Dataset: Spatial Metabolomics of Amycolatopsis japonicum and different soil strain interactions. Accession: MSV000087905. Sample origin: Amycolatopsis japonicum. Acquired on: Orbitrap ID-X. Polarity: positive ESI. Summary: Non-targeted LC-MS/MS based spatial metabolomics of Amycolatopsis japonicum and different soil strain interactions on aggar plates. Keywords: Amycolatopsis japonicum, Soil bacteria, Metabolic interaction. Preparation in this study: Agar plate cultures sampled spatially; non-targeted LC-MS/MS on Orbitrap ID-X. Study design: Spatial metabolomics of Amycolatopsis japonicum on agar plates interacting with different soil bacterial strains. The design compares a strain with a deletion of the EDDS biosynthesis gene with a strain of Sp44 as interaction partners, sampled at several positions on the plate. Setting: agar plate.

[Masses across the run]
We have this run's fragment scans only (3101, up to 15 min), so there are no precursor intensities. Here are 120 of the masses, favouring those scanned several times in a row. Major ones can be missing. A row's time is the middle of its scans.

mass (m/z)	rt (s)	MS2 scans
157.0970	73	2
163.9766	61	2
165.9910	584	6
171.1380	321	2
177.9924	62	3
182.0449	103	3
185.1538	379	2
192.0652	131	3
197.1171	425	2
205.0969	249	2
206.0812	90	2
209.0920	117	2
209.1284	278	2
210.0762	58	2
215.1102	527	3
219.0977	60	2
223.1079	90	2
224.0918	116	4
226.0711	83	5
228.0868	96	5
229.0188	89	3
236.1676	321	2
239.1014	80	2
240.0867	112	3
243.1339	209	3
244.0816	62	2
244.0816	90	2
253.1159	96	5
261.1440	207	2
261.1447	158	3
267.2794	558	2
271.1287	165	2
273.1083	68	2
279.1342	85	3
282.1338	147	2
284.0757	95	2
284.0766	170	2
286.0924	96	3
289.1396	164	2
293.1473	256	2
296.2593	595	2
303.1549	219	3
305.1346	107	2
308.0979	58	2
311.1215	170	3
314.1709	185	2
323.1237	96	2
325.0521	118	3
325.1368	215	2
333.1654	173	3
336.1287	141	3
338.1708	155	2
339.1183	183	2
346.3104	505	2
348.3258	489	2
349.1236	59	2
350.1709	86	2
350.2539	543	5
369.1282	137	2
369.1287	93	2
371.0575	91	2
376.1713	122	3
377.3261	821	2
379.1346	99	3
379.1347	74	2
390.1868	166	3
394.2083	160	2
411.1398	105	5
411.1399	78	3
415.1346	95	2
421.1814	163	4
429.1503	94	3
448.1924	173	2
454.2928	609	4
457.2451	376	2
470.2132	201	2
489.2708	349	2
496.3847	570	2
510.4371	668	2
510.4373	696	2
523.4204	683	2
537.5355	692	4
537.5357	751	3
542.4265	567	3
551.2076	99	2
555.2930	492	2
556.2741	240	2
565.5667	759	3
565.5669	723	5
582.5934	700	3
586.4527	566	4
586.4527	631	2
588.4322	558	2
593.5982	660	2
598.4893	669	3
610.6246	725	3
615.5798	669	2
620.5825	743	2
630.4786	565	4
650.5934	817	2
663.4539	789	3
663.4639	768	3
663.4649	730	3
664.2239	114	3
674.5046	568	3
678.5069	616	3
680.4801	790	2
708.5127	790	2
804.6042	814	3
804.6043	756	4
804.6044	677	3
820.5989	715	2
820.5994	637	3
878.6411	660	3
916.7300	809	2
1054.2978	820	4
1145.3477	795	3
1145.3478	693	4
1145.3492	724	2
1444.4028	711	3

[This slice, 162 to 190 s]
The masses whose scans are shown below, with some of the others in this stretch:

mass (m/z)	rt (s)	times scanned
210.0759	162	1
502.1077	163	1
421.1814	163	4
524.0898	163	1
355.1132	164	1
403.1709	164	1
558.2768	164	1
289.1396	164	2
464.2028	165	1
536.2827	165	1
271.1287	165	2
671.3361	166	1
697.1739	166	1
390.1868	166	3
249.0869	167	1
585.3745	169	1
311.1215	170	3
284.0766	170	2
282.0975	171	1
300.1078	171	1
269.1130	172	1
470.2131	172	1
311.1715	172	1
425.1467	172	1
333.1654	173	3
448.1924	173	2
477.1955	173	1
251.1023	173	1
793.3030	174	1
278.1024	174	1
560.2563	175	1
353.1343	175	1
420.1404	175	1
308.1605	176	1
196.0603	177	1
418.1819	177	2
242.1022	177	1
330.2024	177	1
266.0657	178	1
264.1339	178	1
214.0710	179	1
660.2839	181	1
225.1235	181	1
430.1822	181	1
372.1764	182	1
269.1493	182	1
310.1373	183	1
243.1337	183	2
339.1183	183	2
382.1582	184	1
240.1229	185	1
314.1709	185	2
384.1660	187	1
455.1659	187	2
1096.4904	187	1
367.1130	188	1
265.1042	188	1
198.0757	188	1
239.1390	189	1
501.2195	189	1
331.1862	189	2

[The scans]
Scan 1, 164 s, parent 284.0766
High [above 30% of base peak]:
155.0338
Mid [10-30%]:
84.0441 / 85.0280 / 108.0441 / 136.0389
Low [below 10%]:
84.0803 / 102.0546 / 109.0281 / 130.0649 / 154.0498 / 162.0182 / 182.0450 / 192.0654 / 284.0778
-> Likely formula C12H13NO7 ([M+H]+, ion C12H14NO7+). (p = 0.88).
Peaks: 284.0778 = precursor | 192.0654 = C10H10NO3+ | 182.0450 = C8H8NO4+ | 155.0338 = C7H7O4+ | 154.0498 = C7H8NO3+ | 136.0389 = C7H6NO2+ | 130.0649 = C9H8N+ | 109.0281 = C6H5O2+ | 108.0441 = C6H6NO+ | 102.0546 = C4H8NO2+ | 85.0280 = C4H5O2+ | 84.0803 = C5H10N+ | 84.0441 = C4H6NO+

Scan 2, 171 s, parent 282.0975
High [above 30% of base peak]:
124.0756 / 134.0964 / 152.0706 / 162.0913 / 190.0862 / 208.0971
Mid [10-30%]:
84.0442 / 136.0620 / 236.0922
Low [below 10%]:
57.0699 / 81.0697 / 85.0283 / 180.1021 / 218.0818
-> The ion is C13H16NO6+. (p = 0.99). Class: Carboxylic acids and derivatives.
Peaks: 236.0922 = C12H14NO4+ | 218.0818 = C12H12NO3+ | 208.0971 = C11H14NO3+ | 190.0862 = C11H12NO2+ | 180.1021 = C10H14NO2+ | 162.0913 = C10H12NO+ | 152.0706 = C8H10NO2+ | 134.0964 = C9H12N+ | 124.0756 = C7H10NO+ | 85.0283 = C4H5O2+ | 84.0442 = C4H6NO+ | 81.0697 = C6H9+ | 57.0699 = C4H9+

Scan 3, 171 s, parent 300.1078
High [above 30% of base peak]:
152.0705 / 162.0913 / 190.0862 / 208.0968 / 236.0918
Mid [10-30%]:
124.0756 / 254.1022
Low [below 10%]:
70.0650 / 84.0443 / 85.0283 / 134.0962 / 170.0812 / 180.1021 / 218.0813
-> Likely formula C13H17NO7 ([M+H]+, ion C13H18NO7+). (p = 0.93).
Peaks: 254.1022 = C12H16NO5+ | 236.0918 = C12H14NO4+ | 218.0813 = C12H12NO3+ | 208.0968 = C11H14NO3+ | 190.0862 = C11H12NO2+ | 180.1021 = C10H14NO2+ | 170.0812 = C8H12NO3+ | 162.0913 = C10H12NO+ | 152.0705 = C8H10NO2+ | 134.0962 = C9H12N+ | 124.0756 = C7H10NO+ | 84.0443 = C4H6NO+ | 70.0650 = C4H8N+

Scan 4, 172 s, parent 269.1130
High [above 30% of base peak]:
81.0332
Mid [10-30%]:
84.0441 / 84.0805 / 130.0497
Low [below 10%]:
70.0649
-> Likely formula C12H16N2O5 ([M+H]+, ion C12H17N2O5+). (p = 0.99). Class: Carboxylic acids and derivatives.
Possible structures for C12H16N2O5 [M+H]+ (probability): 0.23 CC(=O)NC(CCC(=O)NCc1ccco1)C(=O)O (in silico) | 0.77 not listed
Peaks: 130.0497 = C5H8NO3+ | 84.0805 = C5H10N+ | 84.0441 = C4H6NO+ | 81.0332 = C5H5O+

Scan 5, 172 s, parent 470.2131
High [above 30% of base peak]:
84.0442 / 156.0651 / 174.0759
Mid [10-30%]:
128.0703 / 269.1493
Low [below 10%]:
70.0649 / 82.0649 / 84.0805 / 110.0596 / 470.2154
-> Tentative composition C21H32N3O9+. This ion alone may not settle the call. (p = 0.61).
Peaks: 470.2154 = precursor | 269.1493 = C13H21N2O4+ | 174.0759 = C7H12NO4+ | 156.0651 = C7H10NO3+ | 128.0703 = C6H10NO2+ | 110.0596 = C6H8NO+ | 84.0442 = C4H6NO+

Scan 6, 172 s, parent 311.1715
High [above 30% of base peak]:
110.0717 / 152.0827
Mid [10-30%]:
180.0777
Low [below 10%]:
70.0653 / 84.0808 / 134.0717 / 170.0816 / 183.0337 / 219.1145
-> Likely formula C14H22N4O4 ([M+H]+, ion C14H23N4O4+). (p = 0.99). Class: Carboxylic acids and derivatives.
Peaks: 180.0777 = C10H12O3+• | 170.0816 = C8H12NO3+ | 152.0827 = C9H12O2+• | 110.0717 = C5H8N3+ | 70.0653 = C4H8N+

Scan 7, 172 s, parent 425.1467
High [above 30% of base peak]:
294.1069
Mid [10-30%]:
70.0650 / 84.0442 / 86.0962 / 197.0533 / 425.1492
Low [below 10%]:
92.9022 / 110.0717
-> Small ions: 86.0962 C5H12N+, 84.0442 C4H6NO+, 70.0650 C4H8N+. Commonly read as 86.0962 (leucine or isoleucine immonium), 84.0442 (glutamate or glutamine fragment), though other structures fit. No formula scored well. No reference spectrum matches.

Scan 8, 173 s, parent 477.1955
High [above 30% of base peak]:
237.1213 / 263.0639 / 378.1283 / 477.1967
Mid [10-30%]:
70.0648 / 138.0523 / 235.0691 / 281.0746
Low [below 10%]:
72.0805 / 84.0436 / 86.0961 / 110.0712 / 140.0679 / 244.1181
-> Likely formula C20H30N4O8 ([M+Na]+, ion C20H30N4NaO8+). (p = 0.92).
Possible structures for C20H30N4O8 [M+Na]+ (probability): 0.21 CC(C)C(NC(=O)C1CCCN1C(=O)C(CCC(=O)O)NC(=O)C1CCC(=O)N1)C(=O)O (in silico) | 0.79 not listed
Peaks: 477.1967 = precursor | 378.1283 = C17H20N3O7+ | 281.0746 = C10H14N2NaO6+ | 263.0639 = C10H12N2NaO5+ | 244.1181 = C11H18NO5+ | 237.1213 = C10H18N2NaO3+ | 235.0691 = C9H12N2NaO4+ | 140.0679 = C5H11NNaO2+ | 138.0523 = C5H9NNaO2+ | 110.0712 = C5H8N3+ | 86.0961 = C5H12N+ | 84.0436 = C4H6NO+ | 72.0805 = C4H10N+ | 70.0648 = C4H8N+

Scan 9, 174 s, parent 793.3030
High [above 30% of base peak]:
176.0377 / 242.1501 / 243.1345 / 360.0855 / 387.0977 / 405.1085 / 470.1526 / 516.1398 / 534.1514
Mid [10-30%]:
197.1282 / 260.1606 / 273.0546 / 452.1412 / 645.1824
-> No formula scored well. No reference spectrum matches.

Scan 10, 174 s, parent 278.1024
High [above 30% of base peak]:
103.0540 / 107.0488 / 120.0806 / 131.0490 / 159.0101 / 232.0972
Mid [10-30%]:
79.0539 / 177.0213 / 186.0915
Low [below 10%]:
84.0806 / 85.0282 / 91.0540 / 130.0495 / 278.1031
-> Likely formula C14H15NO5 ([M+H]+, ion C14H16NO5+). (p = 0.93). Class: Carboxylic acids and derivatives.
Possible structures for C14H15NO5 [M+H]+ (probability): 0.10 O=C(O)C1CC(=O)N(C(Cc2ccccc2)C(=O)O)C1 | 0.10 O=C(O)C1CCC(=O)N1C(Cc1ccccc1)C(=O)O (in silico) | 0.80 not listed
Peaks: 278.1031 = precursor | 232.0972 = C13H14NO3+ | 186.0915 = C12H12NO+ | 131.0490 = C9H7O+ | 130.0495 = C5H8NO3+ | 120.0806 = C8H10N+ | 107.0488 = C7H7O+ | 103.0540 = C8H7+ | 91.0540 = C7H7+ | 85.0282 = C4H5O2+ | 84.0806 = C5H10N+ | 79.0539 = C6H7+

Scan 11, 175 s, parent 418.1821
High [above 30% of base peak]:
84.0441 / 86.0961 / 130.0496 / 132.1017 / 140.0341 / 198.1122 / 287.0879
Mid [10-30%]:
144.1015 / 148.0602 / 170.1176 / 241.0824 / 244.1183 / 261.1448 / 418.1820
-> Likely formula C17H27N3O9 ([M+H]+, ion C17H28N3O9+). (p = 0.97).
Peaks: 418.1820 = precursor | 287.0879 = C11H15N2O7+ | 261.1448 = C11H21N2O5+ | 244.1183 = C11H18NO5+ | 241.0824 = C10H13N2O5+ | 198.1122 = C10H16NO3+ | 170.1176 = C9H16NO2+ | 148.0602 = C5H10NO4+ | 144.1015 = C7H14NO2+ | 140.0341 = C6H6NO3+ | 132.1017 = C6H14NO2+ | 130.0496 = C5H8NO3+ | 86.0961 = C5H12N+ | 84.0441 = C4H6NO+

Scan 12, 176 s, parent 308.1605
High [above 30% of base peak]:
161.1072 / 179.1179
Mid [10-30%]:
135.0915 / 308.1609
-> Tentative composition C15H22N3O4+. (p = 0.56).
Peaks: 308.1609 = precursor | 179.1179 = C10H15N2O+ | 161.1072 = C10H13N2+ | 135.0915 = C8H11N2+

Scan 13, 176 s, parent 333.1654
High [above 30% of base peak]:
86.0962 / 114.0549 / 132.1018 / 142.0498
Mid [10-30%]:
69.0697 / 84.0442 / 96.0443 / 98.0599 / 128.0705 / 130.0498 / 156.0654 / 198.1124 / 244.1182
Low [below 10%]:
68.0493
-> Likely formula C14H24N2O7 ([M+H]+, ion C14H25N2O7+). (p = 0.99).
Peaks: 244.1182 = C11H18NO5+ | 198.1124 = C10H16NO3+ | 156.0654 = C7H10NO3+ | 142.0498 = C6H8NO3+ | 132.1018 = C6H14NO2+ | 130.0498 = C5H8NO3+ | 128.0705 = C6H10NO2+ | 114.0549 = C5H8NO2+ | 98.0599 = C5H8NO+ | 96.0443 = C5H6NO+ | 86.0962 = C5H12N+ | 84.0442 = C4H6NO+ | 69.0697 = C5H9+ | 68.0493 = C4H6N+

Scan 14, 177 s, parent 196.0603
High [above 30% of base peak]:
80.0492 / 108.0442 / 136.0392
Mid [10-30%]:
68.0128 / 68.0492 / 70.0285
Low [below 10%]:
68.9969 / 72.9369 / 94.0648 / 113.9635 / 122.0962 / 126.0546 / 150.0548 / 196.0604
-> The ion is C9H10NO4+. (p = 1.00).
Peaks: 196.0604 = precursor | 150.0548 = C8H8NO2+ | 136.0392 = C7H6NO2+ | 126.0546 = C6H8NO2+ | 108.0442 = C6H6NO+ | 94.0648 = C6H8N+ | 80.0492 = C5H6N+ | 70.0285 = C3H4NO+ | 68.9969 = C3HO2+ | 68.0492 = C4H6N+ | 68.0128 = C3H2NO+

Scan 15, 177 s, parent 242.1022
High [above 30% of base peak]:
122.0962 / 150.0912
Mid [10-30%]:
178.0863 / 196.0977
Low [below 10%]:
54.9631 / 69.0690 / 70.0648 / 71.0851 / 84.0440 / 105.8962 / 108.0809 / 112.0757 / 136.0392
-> Likely formula C11H15NO5 ([M+H]+, ion C11H16NO5+). (p = 0.90). Class: Carboxylic acids and derivatives.
Possible structures for C11H15NO5 [M+H]+ (probability): 0.14 2-(4-ethenyl-2-oxopyrrolidin-1-yl)pentanedioic acid, C=CC1CC(=O)N(C(CCC(=O)O)C(=O)O)C1 | 0.06 O=C(O)C1CCC(=O)N1C1(C(=O)O)CCCC1 (in silico) | 0.80 not listed
Peaks: 178.0863 = C10H12NO2+ | 150.0912 = C9H12NO+ | 136.0392 = C7H6NO2+ | 122.0962 = C8H12N+ | 112.0757 = C6H10NO+ | 108.0809 = C7H10N+ | 84.0440 = C4H6NO+ | 71.0851 = C5H11+ | 70.0648 = C4H8N+ | 69.0690 = C5H9+

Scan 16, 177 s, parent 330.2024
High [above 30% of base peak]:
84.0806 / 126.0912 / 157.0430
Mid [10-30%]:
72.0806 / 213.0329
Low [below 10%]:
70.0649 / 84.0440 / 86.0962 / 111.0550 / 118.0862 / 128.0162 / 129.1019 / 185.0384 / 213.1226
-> Likely formula C15H27N3O5 ([M+H]+, ion C15H28N3O5+). (p = 0.94). Class: Carboxylic acids and derivatives.
Possible structures for C15H27N3O5 [M+H]+ (probability): 0.14 CC(=O)NCCCCC(NC(C)=O)C(=O)NC(C(=O)O)C(C)C (in silico) | 0.86 not listed
Peaks: 213.1226 = C10H17N2O3+ | 129.1019 = C6H13N2O+ | 126.0912 = C7H12NO+ | 118.0862 = C5H12NO2+ | 111.0550 = C5H7N2O+ | 86.0962 = C5H12N+ | 84.0806 = C5H10N+ | 84.0440 = C4H6NO+ | 72.0806 = C4H10N+ | 70.0649 = C4H8N+

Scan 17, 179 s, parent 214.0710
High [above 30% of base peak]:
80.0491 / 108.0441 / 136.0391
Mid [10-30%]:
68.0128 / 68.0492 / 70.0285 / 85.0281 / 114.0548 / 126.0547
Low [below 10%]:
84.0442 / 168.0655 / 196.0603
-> Likely formula C9H11NO5 ([M+H]+, ion C9H12NO5+). (p = 0.98).
Peaks: 136.0391 = C7H6NO2+ | 126.0547 = C6H8NO2+ | 114.0548 = C5H8NO2+ | 108.0441 = C6H6NO+ | 85.0281 = C4H5O2+ | 84.0442 = C4H6NO+ | 80.0491 = C5H6N+ | 70.0285 = C3H4NO+ | 68.0492 = C4H6N+ | 68.0128 = C3H2NO+

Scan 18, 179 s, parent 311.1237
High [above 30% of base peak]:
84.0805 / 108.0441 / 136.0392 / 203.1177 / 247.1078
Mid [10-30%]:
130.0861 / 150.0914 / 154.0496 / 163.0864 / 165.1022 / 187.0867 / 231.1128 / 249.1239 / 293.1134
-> Likely formula C14H18N2O6 ([M+H]+, ion C14H19N2O6+). (p = 0.84).
Peaks: 293.1134 = C14H17N2O5+ | 249.1239 = C13H17N2O3+ | 247.1078 = C13H15N2O3+ | 231.1128 = C13H15N2O2+ | 203.1177 = C12H15N2O+ | 187.0867 = C11H11N2O+ | 165.1022 = C9H13N2O+ | 163.0864 = C9H11N2O+ | 154.0496 = C7H8NO3+ | 150.0914 = C9H12NO+ | 136.0392 = C7H6NO2+ | 130.0861 = C6H12NO2+ | 108.0441 = C6H6NO+ | 84.0805 = C5H10N+

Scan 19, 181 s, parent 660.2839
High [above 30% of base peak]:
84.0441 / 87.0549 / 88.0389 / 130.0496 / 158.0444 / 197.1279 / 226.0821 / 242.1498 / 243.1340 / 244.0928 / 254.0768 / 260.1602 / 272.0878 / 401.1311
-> Small ions: 130.0496 C5H8NO3+, 88.0389 C3H6NO2+, 87.0549 C3H7N2O+, 84.0441 C4H6NO+. Commonly read as 84.0441 (glutamate or glutamine fragment), though other structures fit. No formula scored well. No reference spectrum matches.

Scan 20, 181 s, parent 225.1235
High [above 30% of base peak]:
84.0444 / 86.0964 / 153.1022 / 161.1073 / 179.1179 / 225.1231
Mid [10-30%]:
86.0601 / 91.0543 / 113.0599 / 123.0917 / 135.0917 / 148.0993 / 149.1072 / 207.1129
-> Likely formula C11H16N2O3 ([M+H]+, ion C11H17N2O3+). (p = 0.85).
Peaks: 225.1231 = precursor | 207.1129 = C11H15N2O2+ | 179.1179 = C10H15N2O+ | 161.1073 = C10H13N2+ | 153.1022 = C8H13N2O+ | 149.1072 = C9H13N2+ | 148.0993 = C9H12N2+• | 135.0917 = C8H11N2+ | 123.0917 = C7H11N2+ | 113.0599 = C6H9O2+ | 91.0543 = C7H7+ | 86.0964 = C5H12N+ | 86.0601 = C4H8NO+ | 84.0444 = C4H6NO+

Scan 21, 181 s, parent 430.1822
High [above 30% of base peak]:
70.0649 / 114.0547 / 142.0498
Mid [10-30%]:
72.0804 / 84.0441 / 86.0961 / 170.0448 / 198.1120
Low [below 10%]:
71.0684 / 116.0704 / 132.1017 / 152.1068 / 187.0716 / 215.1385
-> Tentative formulas, best first: C18H28N3O9+, score 0.53. If right, neutral C18H27N3O9, [M+H]+. Under C18H28N3O9+: fragment formulas: 215.1385 C10H19N2O3+, 198.1120 C10H16NO3+, 187.0716 C7H11N2O4+, 170.0448 C7H8NO4+, 152.1068 C9H14NO+, 142.0498 C6H8NO3+, 132.1017 C6H14NO2+, 116.0704 C5H10NO2+, 114.0547 C5H8NO2+, 86.0961 C5H12N+, 84.0441 C4H6NO+, 72.0804 C4H10N+, 70.0649 C4H8N+. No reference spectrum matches.

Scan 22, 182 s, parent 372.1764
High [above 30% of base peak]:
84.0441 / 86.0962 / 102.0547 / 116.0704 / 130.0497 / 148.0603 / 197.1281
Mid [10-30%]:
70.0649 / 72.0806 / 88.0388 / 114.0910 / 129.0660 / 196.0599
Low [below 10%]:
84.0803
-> Likely formula C16H25N3O7 ([M+H]+, ion C16H26N3O7+). (p = 0.91). Class: Polypeptides.
Possible structures (probability): 0.15 CC(C)CC(NC(=O)C1CCC(=O)N1)C(=O)NC(CCC(=O)O)C(=O)O as [M+H]+ (in silico) | 0.10 Glu-Leu-Glu, CC(C)CC(NC(=O)C(N)CCC(=O)O)C(=O)NC(CCC(=O)O)C(=O)O as [M+H-H2O]+ | 0.75 not listed
Peaks: 197.1281 = C10H17N2O2+ | 196.0599 = C9H10NO4+ | 148.0603 = C5H10NO4+ | 130.0497 = C5H8NO3+ | 129.0660 = C5H9N2O2+ | 116.0704 = C5H10NO2+ | 114.0910 = C6H12NO+ | 102.0547 = C4H8NO2+ | 88.0388 = C3H6NO2+ | 86.0962 = C5H12N+ | 84.0803 = C5H10N+ | 84.0441 = C4H6NO+ | 72.0806 = C4H10N+ | 70.0649 = C4H8N+

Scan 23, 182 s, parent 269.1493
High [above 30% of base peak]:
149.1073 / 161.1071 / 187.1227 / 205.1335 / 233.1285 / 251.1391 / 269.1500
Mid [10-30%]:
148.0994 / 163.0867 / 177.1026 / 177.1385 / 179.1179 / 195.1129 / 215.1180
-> Likely formula C13H20N2O4 ([M+H]+, ion C13H21N2O4+). (p = 0.95).
Peaks: 269.1500 = precursor | 251.1391 = C13H19N2O3+ | 233.1285 = C13H17N2O2+ | 215.1180 = C13H15N2O+ | 205.1335 = C12H17N2O+ | 195.1129 = C10H15N2O2+ | 187.1227 = C12H15N2+ | 179.1179 = C10H15N2O+ | 177.1385 = C11H17N2+ | 177.1026 = C10H13N2O+ | 163.0867 = C9H11N2O+ | 161.1071 = C10H13N2+ | 149.1073 = C9H13N2+ | 148.0994 = C9H12N2+•

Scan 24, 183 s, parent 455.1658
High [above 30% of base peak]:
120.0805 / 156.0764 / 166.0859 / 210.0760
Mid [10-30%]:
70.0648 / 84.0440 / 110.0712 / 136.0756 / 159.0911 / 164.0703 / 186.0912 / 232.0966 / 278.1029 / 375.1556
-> Small ions: 159.0911 C10H11N2+, 156.0764 C6H10N3O2+, 136.0756 C8H10NO+, 120.0805 C8H10N+, 110.0712 C5H8N3+, 84.0440 C4H6NO+, 70.0648 C4H8N+. Commonly read as 159.0911 (tryptophan immonium), 120.0805 (phenylalanine immonium), 110.0712 (histidine immonium), though other structures fit. Tentative formulas, best first: C21H23N6O6+, score 0.48. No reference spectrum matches.

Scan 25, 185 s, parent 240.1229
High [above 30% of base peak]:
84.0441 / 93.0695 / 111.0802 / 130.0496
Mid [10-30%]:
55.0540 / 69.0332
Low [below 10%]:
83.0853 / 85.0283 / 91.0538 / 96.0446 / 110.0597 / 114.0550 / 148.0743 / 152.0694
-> The ion is C12H18NO4+. (p = 1.00).
Peaks: 130.0496 = C5H8NO3+ | 114.0550 = C5H8NO2+ | 111.0802 = C7H11O+ | 110.0597 = C6H8NO+ | 93.0695 = C7H9+ | 85.0283 = C4H5O2+ | 84.0441 = C4H6NO+ | 83.0853 = C6H11+ | 69.0332 = C4H5O+ | 55.0540 = C4H7+

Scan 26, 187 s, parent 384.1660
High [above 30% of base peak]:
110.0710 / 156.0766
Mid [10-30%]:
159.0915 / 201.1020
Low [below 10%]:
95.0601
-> Likely formula C19H21N5O4 ([M+H]+, ion C19H22N5O4+). (p = 1.00). Class: Carboxylic acids and derivatives.
Possible structures for C19H21N5O4 [M+H]+ (probability): 0.23 CC(=O)NC(Cc1c[nH]c2ccccc12)C(=O)NC(Cc1cnc[nH]1)C(=O)O (in silico) | 0.77 not listed
Peaks: 201.1020 = C12H13N2O+ | 159.0915 = C10H11N2+ | 156.0766 = C6H10N3O2+ | 110.0710 = C5H8N3+ | 95.0601 = C5H7N2+

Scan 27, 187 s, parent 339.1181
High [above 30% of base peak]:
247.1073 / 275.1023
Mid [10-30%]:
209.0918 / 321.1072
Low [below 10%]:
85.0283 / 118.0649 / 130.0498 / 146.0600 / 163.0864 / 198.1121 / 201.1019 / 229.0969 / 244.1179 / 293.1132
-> Likely formula C15H18N2O7 ([M+H]+, ion C15H19N2O7+). (p = 0.94). Class: Carboxylic acids and derivatives.
Peaks: 321.1072 = C15H17N2O6+ | 293.1132 = C14H17N2O5+ | 275.1023 = C14H15N2O4+ | 247.1073 = C13H15N2O3+ | 229.0969 = C13H13N2O2+ | 209.0918 = C10H13N2O3+ | 201.1019 = C12H13N2O+ | 198.1121 = C10H16NO3+ | 163.0864 = C9H11N2O+ | 146.0600 = C9H8NO+ | 130.0498 = C5H8NO3+ | 118.0649 = C8H8N+ | 85.0283 = C4H5O2+

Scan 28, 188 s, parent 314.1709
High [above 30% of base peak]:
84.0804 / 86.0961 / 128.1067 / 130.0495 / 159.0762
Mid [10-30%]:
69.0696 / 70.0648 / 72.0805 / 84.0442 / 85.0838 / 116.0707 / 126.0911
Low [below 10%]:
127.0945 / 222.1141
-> Tentative composition C14H24N3O5+. (p = 0.61).
Peaks: 159.0762 = C6H11N2O3+ | 130.0495 = C5H8NO3+ | 128.1067 = C7H14NO+ | 126.0911 = C7H12NO+ | 116.0707 = C5H10NO2+ | 86.0961 = C5H12N+ | 84.0804 = C5H10N+ | 84.0442 = C4H6NO+ | 72.0805 = C4H10N+ | 70.0648 = C4H8N+ | 69.0696 = C5H9+

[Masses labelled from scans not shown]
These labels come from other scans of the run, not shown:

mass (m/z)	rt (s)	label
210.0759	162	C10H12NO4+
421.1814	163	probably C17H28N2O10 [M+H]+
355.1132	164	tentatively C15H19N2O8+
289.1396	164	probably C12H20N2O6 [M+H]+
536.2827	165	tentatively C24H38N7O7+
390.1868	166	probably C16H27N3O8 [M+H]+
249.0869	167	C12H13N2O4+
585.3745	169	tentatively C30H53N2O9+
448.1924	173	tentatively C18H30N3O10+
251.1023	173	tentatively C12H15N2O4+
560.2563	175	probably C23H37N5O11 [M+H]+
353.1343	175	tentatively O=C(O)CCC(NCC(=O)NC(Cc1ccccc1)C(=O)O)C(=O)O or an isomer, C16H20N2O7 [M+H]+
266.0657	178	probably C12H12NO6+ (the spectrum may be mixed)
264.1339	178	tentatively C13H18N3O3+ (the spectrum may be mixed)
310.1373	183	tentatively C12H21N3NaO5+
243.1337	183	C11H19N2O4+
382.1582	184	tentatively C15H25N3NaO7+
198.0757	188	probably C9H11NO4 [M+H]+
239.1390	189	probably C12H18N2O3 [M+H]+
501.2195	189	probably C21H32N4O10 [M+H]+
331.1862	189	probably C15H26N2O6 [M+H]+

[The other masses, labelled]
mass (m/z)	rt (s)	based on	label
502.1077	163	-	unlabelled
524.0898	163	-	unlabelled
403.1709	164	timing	probably [M+H-H2O]+ of the molecule that gives 421.1814 (C17H28N2O10)
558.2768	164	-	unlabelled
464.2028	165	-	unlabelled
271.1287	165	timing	probably [M+H-H2O]+ of the molecule that gives 289.1396 (C12H20N2O6)
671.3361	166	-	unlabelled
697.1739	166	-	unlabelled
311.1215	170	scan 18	probably C14H18N2O6 [M+H]+
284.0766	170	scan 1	probably C12H13NO7 [M+H]+
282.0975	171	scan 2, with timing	probably [M+H-H2O]+ of the molecule that gives 300.1078 (C13H17NO7)
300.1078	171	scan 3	probably C13H17NO7 [M+H]+
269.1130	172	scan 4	probably C12H16N2O5 [M+H]+
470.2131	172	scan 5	tentatively C21H32N3O9+
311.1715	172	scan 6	probably C14H22N4O4 [M+H]+
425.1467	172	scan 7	unlabelled
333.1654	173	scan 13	probably C14H24N2O7 [M+H]+
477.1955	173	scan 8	probably C20H30N4O8 [M+Na]+
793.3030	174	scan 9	unlabelled
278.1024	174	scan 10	probably C14H15NO5 [M+H]+
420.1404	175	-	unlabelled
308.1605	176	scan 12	tentatively C15H22N3O4+
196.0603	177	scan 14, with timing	probably [M+H-H2O]+ of the molecule that gives 214.0710 (C9H11NO5)
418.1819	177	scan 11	probably C17H27N3O9 [M+H]+
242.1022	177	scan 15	probably C11H15NO5 [M+H]+
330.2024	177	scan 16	probably C15H27N3O5 [M+H]+
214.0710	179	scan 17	probably C9H11NO5 [M+H]+
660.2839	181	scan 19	unlabelled
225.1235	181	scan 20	probably C11H16N2O3 [M+H]+
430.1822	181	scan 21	unlabelled
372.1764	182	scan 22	probably C16H25N3O7 [M+H]+
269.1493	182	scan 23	probably C13H20N2O4 [M+H]+
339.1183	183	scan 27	probably C15H18N2O7 [M+H]+
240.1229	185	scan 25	C12H18NO4+
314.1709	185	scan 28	tentatively C14H24N3O5+
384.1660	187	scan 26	probably C19H21N5O4 [M+H]+
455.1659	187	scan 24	unlabelled
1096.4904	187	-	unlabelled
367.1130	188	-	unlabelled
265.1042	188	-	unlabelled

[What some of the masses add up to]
- At 163 s, 2 masses probably come from one molecule, C17H28N2O10: 421.1814 [M+H]+ and 403.1709 [M+H-H2O]+.
- At 164 s, 2 masses probably come from one molecule, C12H20N2O6: 289.1396 [M+H]+ and 271.1287 [M+H-H2O]+.
- At 171 s, 2 masses probably come from one molecule, C13H17NO7: 300.1078 [M+H]+ and 282.0975 [M+H-H2O]+.
- At 179 s, 2 masses probably come from one molecule, C9H11NO5: 214.0710 [M+H]+ and 196.0603 [M+H-H2O]+.